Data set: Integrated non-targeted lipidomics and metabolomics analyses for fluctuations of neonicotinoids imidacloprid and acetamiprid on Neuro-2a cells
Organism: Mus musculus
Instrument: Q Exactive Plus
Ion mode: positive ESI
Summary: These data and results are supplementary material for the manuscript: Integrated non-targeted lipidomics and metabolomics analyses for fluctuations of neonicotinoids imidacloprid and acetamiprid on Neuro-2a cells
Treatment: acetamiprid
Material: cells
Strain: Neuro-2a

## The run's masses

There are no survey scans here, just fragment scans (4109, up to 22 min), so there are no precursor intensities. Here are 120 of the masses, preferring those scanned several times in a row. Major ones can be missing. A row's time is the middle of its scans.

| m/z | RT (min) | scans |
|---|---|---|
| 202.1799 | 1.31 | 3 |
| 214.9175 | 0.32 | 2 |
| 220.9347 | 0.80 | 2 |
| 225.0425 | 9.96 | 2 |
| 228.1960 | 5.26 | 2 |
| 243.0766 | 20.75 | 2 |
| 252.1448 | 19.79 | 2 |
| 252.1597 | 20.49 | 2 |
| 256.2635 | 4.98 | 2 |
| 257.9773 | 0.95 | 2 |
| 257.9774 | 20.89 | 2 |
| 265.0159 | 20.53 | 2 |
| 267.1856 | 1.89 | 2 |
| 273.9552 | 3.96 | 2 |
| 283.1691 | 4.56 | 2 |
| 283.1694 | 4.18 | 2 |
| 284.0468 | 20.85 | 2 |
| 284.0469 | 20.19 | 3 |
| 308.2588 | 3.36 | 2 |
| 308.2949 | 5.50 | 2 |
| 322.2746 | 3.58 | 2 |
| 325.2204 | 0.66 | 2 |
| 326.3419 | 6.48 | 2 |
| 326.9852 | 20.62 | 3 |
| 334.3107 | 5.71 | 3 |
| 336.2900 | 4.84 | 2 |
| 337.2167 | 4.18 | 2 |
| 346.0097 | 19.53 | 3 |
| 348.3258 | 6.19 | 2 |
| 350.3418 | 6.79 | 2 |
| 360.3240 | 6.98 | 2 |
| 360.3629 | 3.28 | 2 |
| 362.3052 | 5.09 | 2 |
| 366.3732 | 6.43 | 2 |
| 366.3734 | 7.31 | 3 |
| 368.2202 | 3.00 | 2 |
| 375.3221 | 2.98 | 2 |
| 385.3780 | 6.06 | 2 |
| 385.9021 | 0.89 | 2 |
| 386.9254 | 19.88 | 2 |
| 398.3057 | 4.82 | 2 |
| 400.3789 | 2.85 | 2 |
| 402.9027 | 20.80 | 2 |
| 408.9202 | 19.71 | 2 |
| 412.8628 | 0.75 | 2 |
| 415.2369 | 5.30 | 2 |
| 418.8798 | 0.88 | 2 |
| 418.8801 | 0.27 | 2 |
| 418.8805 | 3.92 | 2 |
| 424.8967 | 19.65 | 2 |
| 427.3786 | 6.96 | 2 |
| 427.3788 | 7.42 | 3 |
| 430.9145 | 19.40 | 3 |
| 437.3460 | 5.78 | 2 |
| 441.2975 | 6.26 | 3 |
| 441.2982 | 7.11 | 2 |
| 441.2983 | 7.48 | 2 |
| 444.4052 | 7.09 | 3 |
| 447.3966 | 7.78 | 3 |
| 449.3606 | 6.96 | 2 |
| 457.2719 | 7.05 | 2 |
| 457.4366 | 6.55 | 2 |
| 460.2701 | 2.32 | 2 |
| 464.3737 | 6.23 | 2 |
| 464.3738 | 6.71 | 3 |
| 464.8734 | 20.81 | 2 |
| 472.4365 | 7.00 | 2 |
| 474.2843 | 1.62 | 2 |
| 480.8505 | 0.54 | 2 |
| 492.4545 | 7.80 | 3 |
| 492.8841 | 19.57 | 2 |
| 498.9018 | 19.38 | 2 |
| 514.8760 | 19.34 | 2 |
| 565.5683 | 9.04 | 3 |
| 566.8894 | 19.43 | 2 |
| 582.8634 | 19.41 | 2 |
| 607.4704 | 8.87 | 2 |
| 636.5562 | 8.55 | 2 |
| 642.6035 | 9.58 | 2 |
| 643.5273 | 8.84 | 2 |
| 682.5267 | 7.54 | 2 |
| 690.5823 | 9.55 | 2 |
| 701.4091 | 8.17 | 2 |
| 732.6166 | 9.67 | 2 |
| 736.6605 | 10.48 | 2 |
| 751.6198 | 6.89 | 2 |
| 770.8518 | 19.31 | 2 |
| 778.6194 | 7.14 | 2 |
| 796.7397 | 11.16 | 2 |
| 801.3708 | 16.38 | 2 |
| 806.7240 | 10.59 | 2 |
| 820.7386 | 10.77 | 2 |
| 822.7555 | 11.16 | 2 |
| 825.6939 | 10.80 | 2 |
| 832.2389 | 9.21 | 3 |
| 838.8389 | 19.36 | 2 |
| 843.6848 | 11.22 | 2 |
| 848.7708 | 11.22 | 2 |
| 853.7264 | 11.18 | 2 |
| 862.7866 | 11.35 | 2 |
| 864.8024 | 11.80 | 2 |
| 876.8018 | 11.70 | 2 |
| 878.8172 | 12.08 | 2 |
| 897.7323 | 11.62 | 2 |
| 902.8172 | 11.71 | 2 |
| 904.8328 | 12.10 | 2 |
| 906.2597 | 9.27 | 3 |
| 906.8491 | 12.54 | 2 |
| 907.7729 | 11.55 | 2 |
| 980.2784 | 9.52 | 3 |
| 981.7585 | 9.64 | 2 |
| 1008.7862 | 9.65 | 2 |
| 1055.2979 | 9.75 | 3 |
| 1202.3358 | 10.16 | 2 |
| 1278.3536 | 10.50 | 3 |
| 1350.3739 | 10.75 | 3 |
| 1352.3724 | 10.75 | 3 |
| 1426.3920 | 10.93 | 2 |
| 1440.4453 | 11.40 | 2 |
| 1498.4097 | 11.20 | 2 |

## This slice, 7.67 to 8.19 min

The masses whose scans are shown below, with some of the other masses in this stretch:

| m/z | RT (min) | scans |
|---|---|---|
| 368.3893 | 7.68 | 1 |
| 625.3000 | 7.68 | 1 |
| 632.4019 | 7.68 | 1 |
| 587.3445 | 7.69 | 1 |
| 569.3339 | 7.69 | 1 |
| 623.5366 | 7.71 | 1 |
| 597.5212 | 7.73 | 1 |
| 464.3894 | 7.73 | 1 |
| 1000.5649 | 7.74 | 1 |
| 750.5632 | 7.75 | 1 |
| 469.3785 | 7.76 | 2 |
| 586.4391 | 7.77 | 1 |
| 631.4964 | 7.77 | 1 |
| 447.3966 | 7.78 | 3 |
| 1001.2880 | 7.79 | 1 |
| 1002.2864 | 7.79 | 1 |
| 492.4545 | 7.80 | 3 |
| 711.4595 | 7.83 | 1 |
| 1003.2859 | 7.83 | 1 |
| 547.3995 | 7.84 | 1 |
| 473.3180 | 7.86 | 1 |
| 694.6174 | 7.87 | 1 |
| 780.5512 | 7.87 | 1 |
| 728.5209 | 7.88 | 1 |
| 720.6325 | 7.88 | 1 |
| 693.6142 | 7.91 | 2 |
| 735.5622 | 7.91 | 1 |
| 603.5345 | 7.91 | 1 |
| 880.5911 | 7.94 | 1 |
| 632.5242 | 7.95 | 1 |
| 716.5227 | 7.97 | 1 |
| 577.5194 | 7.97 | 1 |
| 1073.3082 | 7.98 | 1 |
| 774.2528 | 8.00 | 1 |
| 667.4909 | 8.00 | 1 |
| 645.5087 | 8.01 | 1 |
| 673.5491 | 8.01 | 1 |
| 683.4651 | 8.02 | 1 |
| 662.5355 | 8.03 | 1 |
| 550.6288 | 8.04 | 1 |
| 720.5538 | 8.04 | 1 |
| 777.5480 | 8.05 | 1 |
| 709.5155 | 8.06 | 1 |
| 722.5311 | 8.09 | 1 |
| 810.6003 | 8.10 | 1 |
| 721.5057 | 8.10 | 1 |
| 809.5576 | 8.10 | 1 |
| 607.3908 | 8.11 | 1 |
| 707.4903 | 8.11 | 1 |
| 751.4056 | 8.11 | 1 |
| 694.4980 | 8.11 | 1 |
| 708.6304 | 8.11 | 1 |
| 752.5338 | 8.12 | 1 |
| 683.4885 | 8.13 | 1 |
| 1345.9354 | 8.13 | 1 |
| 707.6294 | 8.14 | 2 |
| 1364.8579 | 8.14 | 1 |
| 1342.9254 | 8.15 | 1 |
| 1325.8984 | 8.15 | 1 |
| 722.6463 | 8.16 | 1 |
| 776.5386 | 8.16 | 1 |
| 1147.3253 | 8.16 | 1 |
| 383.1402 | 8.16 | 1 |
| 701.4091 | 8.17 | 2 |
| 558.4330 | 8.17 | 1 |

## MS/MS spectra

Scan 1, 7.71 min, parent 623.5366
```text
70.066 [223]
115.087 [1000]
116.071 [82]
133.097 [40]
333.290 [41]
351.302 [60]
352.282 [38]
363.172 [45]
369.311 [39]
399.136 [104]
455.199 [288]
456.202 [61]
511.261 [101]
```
Ion C37H71N2O5+, likely [M+H]+ of C37H70N2O5; structure open. Estimated probability 0.94. Likely class: Carboxylic acids and derivatives.
Annotated peaks: 351.302: C21H39N2O2+; 333.290: C21H37N2O+; 133.097: C5H13N2O2+; 116.071: C5H10NO2+; 115.087: C5H11N2O+; 70.066: C4H8N+
Chance of each structure for C37H70N2O5 [M+H]+: CCCCCCC=CCCCCCCCC(=O)OC(CCCCCCCCCCCCC)CC(=O)NC(CCCN)C(=O)O (in silico) 12%; CCCCCCC=CCCCCCCCC(=O)OC(CCCCCCCC)CCCCCCC(=O)NC(CCCN)C(=O)O 10%; CCCCCCC=CCCCCCCCC(=O)OC(CCCCCCC)CCCCCCCC(=O)NC(CCCN)C(=O)O (in silico) 3%; other 75%

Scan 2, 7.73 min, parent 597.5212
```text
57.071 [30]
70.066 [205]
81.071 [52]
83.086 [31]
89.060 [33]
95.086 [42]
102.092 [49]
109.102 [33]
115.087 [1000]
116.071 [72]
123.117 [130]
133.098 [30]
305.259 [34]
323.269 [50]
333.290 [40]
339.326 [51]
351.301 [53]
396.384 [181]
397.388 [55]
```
Ion C35H69N2O5+, likely [M+H]+ of C35H68N2O5; structure open. Estimated probability 0.97. Likely class: Carboxylic acids and derivatives.
Annotated peaks: 396.384: C25H50NO2+; 351.301: C21H39N2O2+; 339.326: C22H43O2+; 323.269: C19H35N2O2+; 116.071: C5H10NO2+; 115.087: C5H11N2O+; 102.092: C5H12NO+; 95.086: C7H11+; 81.071: C6H9+; 70.066: C4H8N+
Chance of each structure for C35H68N2O5 [M+H]+: CCCCCCCCCCCCCCCC(=O)OC(CCCCCC)CCCCCCC(=O)NC(CCCN)C(=O)O 14%; CCCCCCCCCCCCCC(=O)OC(CCCCCCCCCCCCC)CC(=O)NC(CCCN)C(=O)O (in silico) 7%; 5-amino-2-(9-decanoyloxyicosanoylamino)pentanoic acid, CCCCCCCCCCCC(CCCCCCCC(=O)NC(CCCN)C(=O)O)OC(=O)CCCCCCCCC 5%; other 74%

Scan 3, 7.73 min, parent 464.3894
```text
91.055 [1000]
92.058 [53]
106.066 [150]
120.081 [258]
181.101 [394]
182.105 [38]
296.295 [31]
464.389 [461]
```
Ion C32H50NO+, likely [M+H]+ of C32H49NO; structure open. Estimated probability 0.95.
Annotated peaks: 464.389: C32H50NO+ (precursor); 181.101: C14H13+; 120.081: C8H10N+; 106.066: C7H8N+; 91.055: C7H7+
Chance of each structure for C32H49NO [M+H]+: N,N-dibenzyloctadecanamide, CCCCCCCCCCCCCCCCCC(=O)N(Cc1ccccc1)Cc1ccccc1 47%; N,N-dibenzyl-1-[(2R,3R)-3-pentadecyloxiran-2-yl]methanamine, CCCCCCCCCCCCCCCC1OC1CN(Cc1ccccc1)Cc1ccccc1 3%; other 50%

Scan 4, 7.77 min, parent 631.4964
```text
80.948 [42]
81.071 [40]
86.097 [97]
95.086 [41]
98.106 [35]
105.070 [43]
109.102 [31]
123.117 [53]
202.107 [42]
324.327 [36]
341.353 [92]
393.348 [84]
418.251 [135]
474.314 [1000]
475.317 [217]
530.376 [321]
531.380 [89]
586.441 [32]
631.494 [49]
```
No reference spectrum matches. No confident formula. Small ions: 86.097 C5H12N+.

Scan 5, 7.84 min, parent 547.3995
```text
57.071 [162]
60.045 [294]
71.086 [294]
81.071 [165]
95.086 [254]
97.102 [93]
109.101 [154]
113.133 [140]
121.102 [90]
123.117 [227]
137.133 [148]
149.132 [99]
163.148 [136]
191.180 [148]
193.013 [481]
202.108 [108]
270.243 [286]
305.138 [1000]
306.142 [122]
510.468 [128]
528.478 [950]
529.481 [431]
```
Ion C33H55O6+, likely [M+H]+ of C33H54O6; structure open. Estimated probability 0.99. Likely class: Benzene and substituted derivatives.
Annotated peaks: 305.138: C17H21O5+; 193.013: C9H5O5+; 191.180: C14H23+; 163.148: C12H19+; 149.132: C11H17+; 137.133: C10H17+; 121.102: C9H13+; 113.133: C8H17+; 109.101: C8H13+; 97.102: C7H13+; 95.086: C7H11+; 81.071: C6H9+; 71.086: C5H11+; 57.071: C4H9+
Chance of each structure for C33H54O6 [M+H]+: Tris(2-ethylhexyl)trimellitate, CCCCC(CC)COC(=O)c1ccc(C(=O)OCC(CC)CCCC)c(C(=O)OCC(CC)CCCC)c1 13%; trioctyl benzene-1,2,4-tricarboxylate, CCCCCCCCOC(=O)c1ccc(C(=O)OCCCCCCCC)c(C(=O)OCCCCCCCC)c1 12%; tris(6-methylheptyl) benzene-1,2,4-tricarboxylate, CC(C)CCCCCOC(=O)c1ccc(C(=O)OCCCCCC(C)C)c(C(=O)OCCCCCC(C)C)c1 6%; other 69%

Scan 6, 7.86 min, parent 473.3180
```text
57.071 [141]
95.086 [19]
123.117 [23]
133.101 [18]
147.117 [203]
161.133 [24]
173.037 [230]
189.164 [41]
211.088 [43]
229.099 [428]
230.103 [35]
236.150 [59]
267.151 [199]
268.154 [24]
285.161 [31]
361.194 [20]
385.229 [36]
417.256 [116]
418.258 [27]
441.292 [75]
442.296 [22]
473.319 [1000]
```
Ion C29H46O3P+, likely [M+H]+ of C29H45O3P; structure open. Estimated probability 0.96. Likely class: Benzene and substituted derivatives.
Annotated peaks: 473.319: C29H46O3P+ (precursor); 417.256: C25H38O3P+ (C4H8 lost); 361.194: C21H30O3P+; 229.099: C11H18O3P+; 189.164: C14H21+; 173.037: C7H10O3P+; 161.133: C12H17+; 147.117: C11H15+; 133.101: C10H13+; 95.086: C7H11+; 57.071: C4H9+

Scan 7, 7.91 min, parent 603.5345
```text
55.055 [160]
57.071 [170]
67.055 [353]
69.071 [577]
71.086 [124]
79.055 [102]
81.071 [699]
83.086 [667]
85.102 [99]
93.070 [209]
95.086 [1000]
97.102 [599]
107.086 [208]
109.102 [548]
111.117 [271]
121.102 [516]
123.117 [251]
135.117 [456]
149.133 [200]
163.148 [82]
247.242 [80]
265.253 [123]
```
Composition C39H71O4+; not identified further. Estimated probability 1.00. Likely class: Glycerolipids.
Annotated peaks: 265.253: C18H33O+; 247.242: C18H31+; 163.148: C12H19+; 149.133: C11H17+; 135.117: C10H15+; 121.102: C9H13+; 111.117: C8H15+; 109.102: C8H13+; 107.086: C8H11+; 97.102: C7H13+; 95.086: C7H11+; 93.070: C7H9+; 85.102: C6H13+; 83.086: C6H11+; 81.071: C6H9+; 79.055: C6H7+; 71.086: C5H11+; 69.071: C5H9+; 67.055: C5H7+; 57.071: C4H9+; 55.055: C4H7+

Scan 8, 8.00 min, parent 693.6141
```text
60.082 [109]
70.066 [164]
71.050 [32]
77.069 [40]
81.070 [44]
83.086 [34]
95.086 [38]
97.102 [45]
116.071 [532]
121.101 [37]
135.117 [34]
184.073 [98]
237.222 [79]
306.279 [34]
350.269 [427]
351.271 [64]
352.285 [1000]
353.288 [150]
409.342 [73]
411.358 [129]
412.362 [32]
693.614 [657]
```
Best ion formula, uncertain: C42H81N2O5+. This spectrum alone may not be enough to confirm it. Estimated probability 0.51.
Annotated peaks: 693.614: C42H81N2O5+ (precursor); 352.285: C21H38NO3+; 350.269: C21H36NO3+; 237.222: C16H29O+; 116.071: C5H10NO2+; 97.102: C7H13+; 81.070: C6H9+; 70.066: C4H8N+; 60.082: C3H10N+

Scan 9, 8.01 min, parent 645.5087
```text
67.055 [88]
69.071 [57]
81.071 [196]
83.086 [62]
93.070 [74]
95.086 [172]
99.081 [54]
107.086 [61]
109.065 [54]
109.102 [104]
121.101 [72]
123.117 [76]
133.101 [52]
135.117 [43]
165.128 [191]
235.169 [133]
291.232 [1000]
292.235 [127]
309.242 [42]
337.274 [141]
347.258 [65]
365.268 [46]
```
Ion C40H69O6+, likely [M+H]+ of C40H68O6; structure open. Estimated probability 0.97.
Annotated peaks: 365.268: C22H37O4+; 347.258: C22H35O3+; 337.274: C21H37O3+; 309.242: C19H33O3+; 291.232: C19H31O2+; 235.169: C15H23O2+; 165.128: C11H17O+; 135.117: C10H15+; 133.101: C10H13+; 121.101: C9H13+; 109.102: C8H13+; 109.065: C7H9O+; 107.086: C8H11+; 99.081: C6H11O+; 95.086: C7H11+; 93.070: C7H9+; 83.086: C6H11+; 81.071: C6H9+; 69.071: C5H9+; 67.055: C5H7+

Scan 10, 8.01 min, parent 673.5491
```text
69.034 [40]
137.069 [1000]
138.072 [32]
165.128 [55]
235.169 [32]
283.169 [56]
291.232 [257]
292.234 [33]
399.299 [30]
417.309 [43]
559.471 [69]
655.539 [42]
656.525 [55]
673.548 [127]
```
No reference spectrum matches. Ranked ion formulas (unconfirmed): C36H73N4O7+ 0.12.

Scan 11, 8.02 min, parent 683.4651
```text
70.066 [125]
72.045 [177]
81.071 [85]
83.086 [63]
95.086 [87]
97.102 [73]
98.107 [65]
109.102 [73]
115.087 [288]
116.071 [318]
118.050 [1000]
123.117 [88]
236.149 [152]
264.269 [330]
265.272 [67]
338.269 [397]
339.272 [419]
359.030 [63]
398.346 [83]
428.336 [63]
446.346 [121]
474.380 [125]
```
Appears at about the same time as scan 9, and the two masses fit one molecule, C40H68O6, as [M+H]+ there and [M+K]+ here. Going by this scan only: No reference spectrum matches. No confident formula. Small ions: 118.050 C4H8NO3+, 116.071 C5H10NO2+, 115.087 C5H11N2O+, 109.102 C8H13+, 97.102 C7H13+, 95.086 C7H11+, 83.086 C6H11+, 81.071 C6H9+, 72.045 C3H6NO+, 70.066 C4H8N+.

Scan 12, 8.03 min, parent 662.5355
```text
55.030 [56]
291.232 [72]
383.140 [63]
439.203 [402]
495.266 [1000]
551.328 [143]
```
Best ion formula, uncertain: C40H72NO6+. Another ion of the same compound would help confirm this. Much of the strong signal is not assigned to this ion.

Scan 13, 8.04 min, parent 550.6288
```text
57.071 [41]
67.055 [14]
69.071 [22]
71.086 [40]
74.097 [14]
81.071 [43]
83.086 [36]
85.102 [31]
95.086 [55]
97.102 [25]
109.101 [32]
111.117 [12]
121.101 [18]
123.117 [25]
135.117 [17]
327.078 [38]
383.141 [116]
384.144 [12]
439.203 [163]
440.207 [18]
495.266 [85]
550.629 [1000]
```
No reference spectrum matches. No confident formula. Small ions: 135.117 C10H15+, 121.101 C9H13+, 111.117 C8H15+, 109.101 C8H13+, 97.102 C7H13+, 95.086 C7H11+, 85.102 C6H13+, 83.086 C6H11+, 81.071 C6H9+, 74.097 C4H12N+, 71.086 C5H11+, 69.071 C5H9+, 67.055 C5H7+, 57.071 C4H9+.

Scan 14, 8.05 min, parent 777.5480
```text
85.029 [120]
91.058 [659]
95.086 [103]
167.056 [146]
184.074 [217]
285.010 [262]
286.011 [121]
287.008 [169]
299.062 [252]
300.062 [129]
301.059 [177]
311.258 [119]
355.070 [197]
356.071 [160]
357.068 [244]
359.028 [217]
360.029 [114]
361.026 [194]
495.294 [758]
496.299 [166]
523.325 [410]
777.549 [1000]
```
Best ion formula, uncertain: C43H78NaO10+.

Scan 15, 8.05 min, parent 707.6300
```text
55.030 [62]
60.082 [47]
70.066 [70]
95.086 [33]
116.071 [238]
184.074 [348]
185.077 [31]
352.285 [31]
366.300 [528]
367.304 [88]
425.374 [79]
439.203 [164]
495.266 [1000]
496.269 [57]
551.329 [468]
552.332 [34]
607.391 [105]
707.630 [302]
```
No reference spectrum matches. No confident formula. Small ions: 116.071 C5H10NO2+, 70.066 C4H8N+, 55.030 C2H3N2+.

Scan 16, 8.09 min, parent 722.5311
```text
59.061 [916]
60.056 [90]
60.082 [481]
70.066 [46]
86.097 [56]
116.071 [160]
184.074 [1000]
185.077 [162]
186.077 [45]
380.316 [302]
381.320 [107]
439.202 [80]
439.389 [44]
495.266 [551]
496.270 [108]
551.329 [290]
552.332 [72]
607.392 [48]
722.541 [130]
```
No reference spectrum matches. No confident formula. Small ions: 116.071 C5H10NO2+, 86.097 C5H12N+, 60.082 C3H10N+, 59.061 C2H7N2+.

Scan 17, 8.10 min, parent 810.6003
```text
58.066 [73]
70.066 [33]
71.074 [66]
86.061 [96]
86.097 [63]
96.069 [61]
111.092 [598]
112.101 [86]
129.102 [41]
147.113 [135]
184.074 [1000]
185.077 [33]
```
PC 38:4, C46H84NO8P, [M+H]+; phosphatidylcholine by its class-specific fragments.
Annotated peaks: 184.074: C5H15NO4P+; 86.097: C5H12N+; 86.061: C4H8NO+; 58.066: C3H8N+

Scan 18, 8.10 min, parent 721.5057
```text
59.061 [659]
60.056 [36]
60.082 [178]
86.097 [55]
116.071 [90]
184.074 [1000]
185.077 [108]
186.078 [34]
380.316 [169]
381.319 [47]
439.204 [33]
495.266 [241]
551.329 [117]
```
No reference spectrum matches. No confident formula. Small ions: 116.071 C5H10NO2+, 86.097 C5H12N+, 60.082 C3H10N+, 59.061 C2H7N2+.

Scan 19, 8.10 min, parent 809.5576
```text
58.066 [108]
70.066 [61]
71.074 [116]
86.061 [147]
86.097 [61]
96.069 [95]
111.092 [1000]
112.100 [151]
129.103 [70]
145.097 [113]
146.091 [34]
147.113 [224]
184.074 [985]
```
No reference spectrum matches. No confident formula. Small ions: 147.113 C6H15N2O2+, 145.097 C6H13N2O2+, 129.103 C6H13N2O+, 111.092 C6H11N2+, 86.097 C5H12N+, 86.061 C4H8NO+, 70.066 C4H8N+, 58.066 C3H8N+.

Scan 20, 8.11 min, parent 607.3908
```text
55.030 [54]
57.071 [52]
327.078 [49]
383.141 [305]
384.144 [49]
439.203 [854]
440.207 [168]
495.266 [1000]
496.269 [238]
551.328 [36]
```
Ion C38H56O4P+, likely [M+H]+ of C38H55O4P; structure open. Estimated probability 0.84. Likely class: Organic phosphoric acids and derivatives.
Annotated peaks: 495.266: C30H40O4P+; 439.203: C26H32O4P+; 383.141: C22H24O4P+; 57.071: C4H9+
Chance of each structure for C38H55O4P [M+H]+: CC(C)(C)c1ccc(OP(=O)(Oc2ccc(C(C)(C)C)cc2C(C)(C)C)Oc2ccc(C(C)(C)C)cc2C(C)(C)C)cc1 (in silico) 20%; other 80%

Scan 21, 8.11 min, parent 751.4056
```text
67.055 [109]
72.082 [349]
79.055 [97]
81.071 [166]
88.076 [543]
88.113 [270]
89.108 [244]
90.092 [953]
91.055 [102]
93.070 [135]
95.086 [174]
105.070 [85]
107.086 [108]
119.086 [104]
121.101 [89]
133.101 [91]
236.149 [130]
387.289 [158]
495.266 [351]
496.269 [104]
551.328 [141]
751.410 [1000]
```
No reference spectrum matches. No confident formula. Small ions: 133.101 C10H13+, 121.101 C9H13+, 119.086 C9H11+, 107.086 C8H11+, 105.070 C8H9+, 95.086 C7H11+, 93.070 C7H9+, 91.055 C7H7+, 90.092 C4H12NO+, 89.108 C4H13N2+, 88.113 C5H14N+, 88.076 C4H10NO+, 81.071 C6H9+, 79.055 C6H7+, 72.082 C4H10N+, 67.055 C5H7+.

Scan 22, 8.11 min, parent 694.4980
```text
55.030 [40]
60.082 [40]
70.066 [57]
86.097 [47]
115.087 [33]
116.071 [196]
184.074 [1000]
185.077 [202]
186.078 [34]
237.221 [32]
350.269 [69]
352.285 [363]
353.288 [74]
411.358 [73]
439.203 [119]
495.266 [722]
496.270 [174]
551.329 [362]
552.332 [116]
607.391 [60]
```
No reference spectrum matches. No confident formula. Small ions: 116.071 C5H10NO2+, 70.066 C4H8N+.

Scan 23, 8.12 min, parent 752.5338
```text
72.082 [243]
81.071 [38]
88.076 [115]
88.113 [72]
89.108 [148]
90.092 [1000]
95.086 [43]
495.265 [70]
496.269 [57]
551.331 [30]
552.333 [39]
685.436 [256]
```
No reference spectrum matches. No confident formula. Small ions: 90.092 C4H12NO+, 89.108 C4H13N2+, 88.113 C5H14N+, 88.076 C4H10NO+, 72.082 C4H10N+.

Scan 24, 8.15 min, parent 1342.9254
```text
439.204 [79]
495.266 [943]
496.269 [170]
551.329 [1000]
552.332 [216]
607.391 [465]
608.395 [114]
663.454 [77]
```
Composition C84H130NO8P2+; not identified further. Another ion of the same compound would help confirm this. Much of the strong signal is not assigned to this ion.

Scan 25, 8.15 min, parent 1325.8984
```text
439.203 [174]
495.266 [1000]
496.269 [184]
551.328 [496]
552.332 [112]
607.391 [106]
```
[2M+H]+ of C42H63O4P, probably Tris(2,4-di-tert-butylphenyl)phosphate, CC(C)(C)c1ccc(OP(=O)(Oc2ccc(C(C)(C)C)cc2C(C)(C)C)Oc2ccc(C(C)(C)C)cc2C(C)(C)C)c(C(C)(C)C)c1. Estimated probability 0.73. Likely class: Organic phosphoric acids and derivatives. Another ion of the same compound would help confirm this.

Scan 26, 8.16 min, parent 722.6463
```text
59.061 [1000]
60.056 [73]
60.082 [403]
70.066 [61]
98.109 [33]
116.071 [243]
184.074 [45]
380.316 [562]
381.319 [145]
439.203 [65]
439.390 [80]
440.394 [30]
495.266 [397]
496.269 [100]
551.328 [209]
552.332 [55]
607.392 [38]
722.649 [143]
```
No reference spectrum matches. No confident formula. Small ions: 116.071 C5H10NO2+, 70.066 C4H8N+, 60.082 C3H10N+, 59.061 C2H7N2+.

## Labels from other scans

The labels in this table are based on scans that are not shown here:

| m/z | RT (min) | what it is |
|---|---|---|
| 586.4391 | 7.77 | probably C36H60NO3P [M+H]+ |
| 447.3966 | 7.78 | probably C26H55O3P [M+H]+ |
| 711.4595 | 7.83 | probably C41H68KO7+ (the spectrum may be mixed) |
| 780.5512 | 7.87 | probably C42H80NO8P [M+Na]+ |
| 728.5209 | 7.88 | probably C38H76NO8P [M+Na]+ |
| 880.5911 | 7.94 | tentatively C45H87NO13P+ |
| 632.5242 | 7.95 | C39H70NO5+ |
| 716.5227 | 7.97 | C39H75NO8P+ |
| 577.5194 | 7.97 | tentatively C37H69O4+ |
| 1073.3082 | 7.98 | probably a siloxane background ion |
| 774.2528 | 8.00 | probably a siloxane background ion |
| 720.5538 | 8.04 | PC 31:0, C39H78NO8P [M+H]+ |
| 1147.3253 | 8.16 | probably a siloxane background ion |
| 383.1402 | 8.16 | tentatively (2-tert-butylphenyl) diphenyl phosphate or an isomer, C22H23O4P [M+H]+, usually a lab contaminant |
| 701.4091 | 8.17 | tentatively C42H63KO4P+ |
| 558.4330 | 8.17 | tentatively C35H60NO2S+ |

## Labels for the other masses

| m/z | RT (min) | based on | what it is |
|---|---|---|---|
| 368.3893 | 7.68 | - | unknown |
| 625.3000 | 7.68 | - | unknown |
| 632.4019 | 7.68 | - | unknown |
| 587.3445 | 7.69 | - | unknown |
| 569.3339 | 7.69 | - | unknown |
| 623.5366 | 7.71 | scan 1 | probably C37H70N2O5 [M+H]+ |
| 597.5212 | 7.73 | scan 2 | probably C35H68N2O5 [M+H]+ |
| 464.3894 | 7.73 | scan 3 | probably C32H49NO [M+H]+ |
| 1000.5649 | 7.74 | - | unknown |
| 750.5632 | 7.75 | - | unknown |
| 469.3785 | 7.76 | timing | probably [M+Na]+ of the molecule that gives 447.3966 (C26H55O3P) |
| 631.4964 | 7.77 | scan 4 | unknown |
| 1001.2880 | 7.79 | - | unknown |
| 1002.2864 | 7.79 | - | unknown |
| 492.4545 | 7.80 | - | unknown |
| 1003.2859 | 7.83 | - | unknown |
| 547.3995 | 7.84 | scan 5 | probably C33H54O6 [M+H]+ |
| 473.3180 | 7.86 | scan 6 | probably C29H45O3P [M+H]+ |
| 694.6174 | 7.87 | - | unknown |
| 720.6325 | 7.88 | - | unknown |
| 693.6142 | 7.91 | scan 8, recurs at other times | tentatively C42H81N2O5+ (perhaps background, or a peak's tail) |
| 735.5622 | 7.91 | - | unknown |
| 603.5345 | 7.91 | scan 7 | C39H71O4+ |
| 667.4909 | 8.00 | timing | probably [M+Na]+ of the molecule that gives 645.5087 (C40H68O6) |
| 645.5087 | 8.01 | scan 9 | probably C40H68O6 [M+H]+ |
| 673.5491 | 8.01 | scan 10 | unknown |
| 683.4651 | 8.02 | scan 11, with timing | probably [M+K]+ of the molecule that gives 645.5087 (C40H68O6) |
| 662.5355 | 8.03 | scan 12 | tentatively C40H72NO6+ (the spectrum may be mixed) |
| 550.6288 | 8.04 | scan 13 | unknown |
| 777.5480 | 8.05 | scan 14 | tentatively C43H78NaO10+ |
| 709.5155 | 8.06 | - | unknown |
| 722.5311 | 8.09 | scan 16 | unknown |
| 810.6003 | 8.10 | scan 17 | PC 38:4, C46H84NO8P [M+H]+ |
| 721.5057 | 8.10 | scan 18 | unknown |
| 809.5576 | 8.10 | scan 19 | unknown |
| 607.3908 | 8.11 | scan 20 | probably C38H55O4P [M+H]+ |
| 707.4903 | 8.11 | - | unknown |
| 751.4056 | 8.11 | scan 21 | unknown |
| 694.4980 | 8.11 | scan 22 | unknown |
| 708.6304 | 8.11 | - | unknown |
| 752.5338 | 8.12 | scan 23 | unknown |
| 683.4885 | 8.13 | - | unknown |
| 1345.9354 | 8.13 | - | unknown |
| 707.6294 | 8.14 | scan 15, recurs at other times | unknown (perhaps background, or a peak's tail) |
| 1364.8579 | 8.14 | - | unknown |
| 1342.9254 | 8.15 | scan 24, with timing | probably [2M+NH4]+ of the molecule that gives 1325.8984 (likely Tris(2,4-di-tert-butylphenyl)phosphate), usually a lab contaminant |
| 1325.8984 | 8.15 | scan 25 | likely Tris(2,4-di-tert-butylphenyl)phosphate, C42H63O4P [2M+H]+, usually a lab contaminant |
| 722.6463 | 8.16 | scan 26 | unknown |
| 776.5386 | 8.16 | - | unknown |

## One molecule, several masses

- At 7.78 min, 2 masses probably come from one molecule, C26H55O3P: 447.3966 [M+H]+ and 469.3785 [M+Na]+.
- At 8.01 min, 3 masses probably come from one molecule, C40H68O6: 645.5087 [M+H]+, 667.4909 [M+Na]+ and 683.4651 [M+K]+.
- At 8.15 min, 2 masses probably come from one molecule, likely Tris(2,4-di-tert-butylphenyl)phosphate (C42H63O4P), usually a lab contaminant: 1325.8984 [2M+H]+ and 1342.9254 [2M+NH4]+.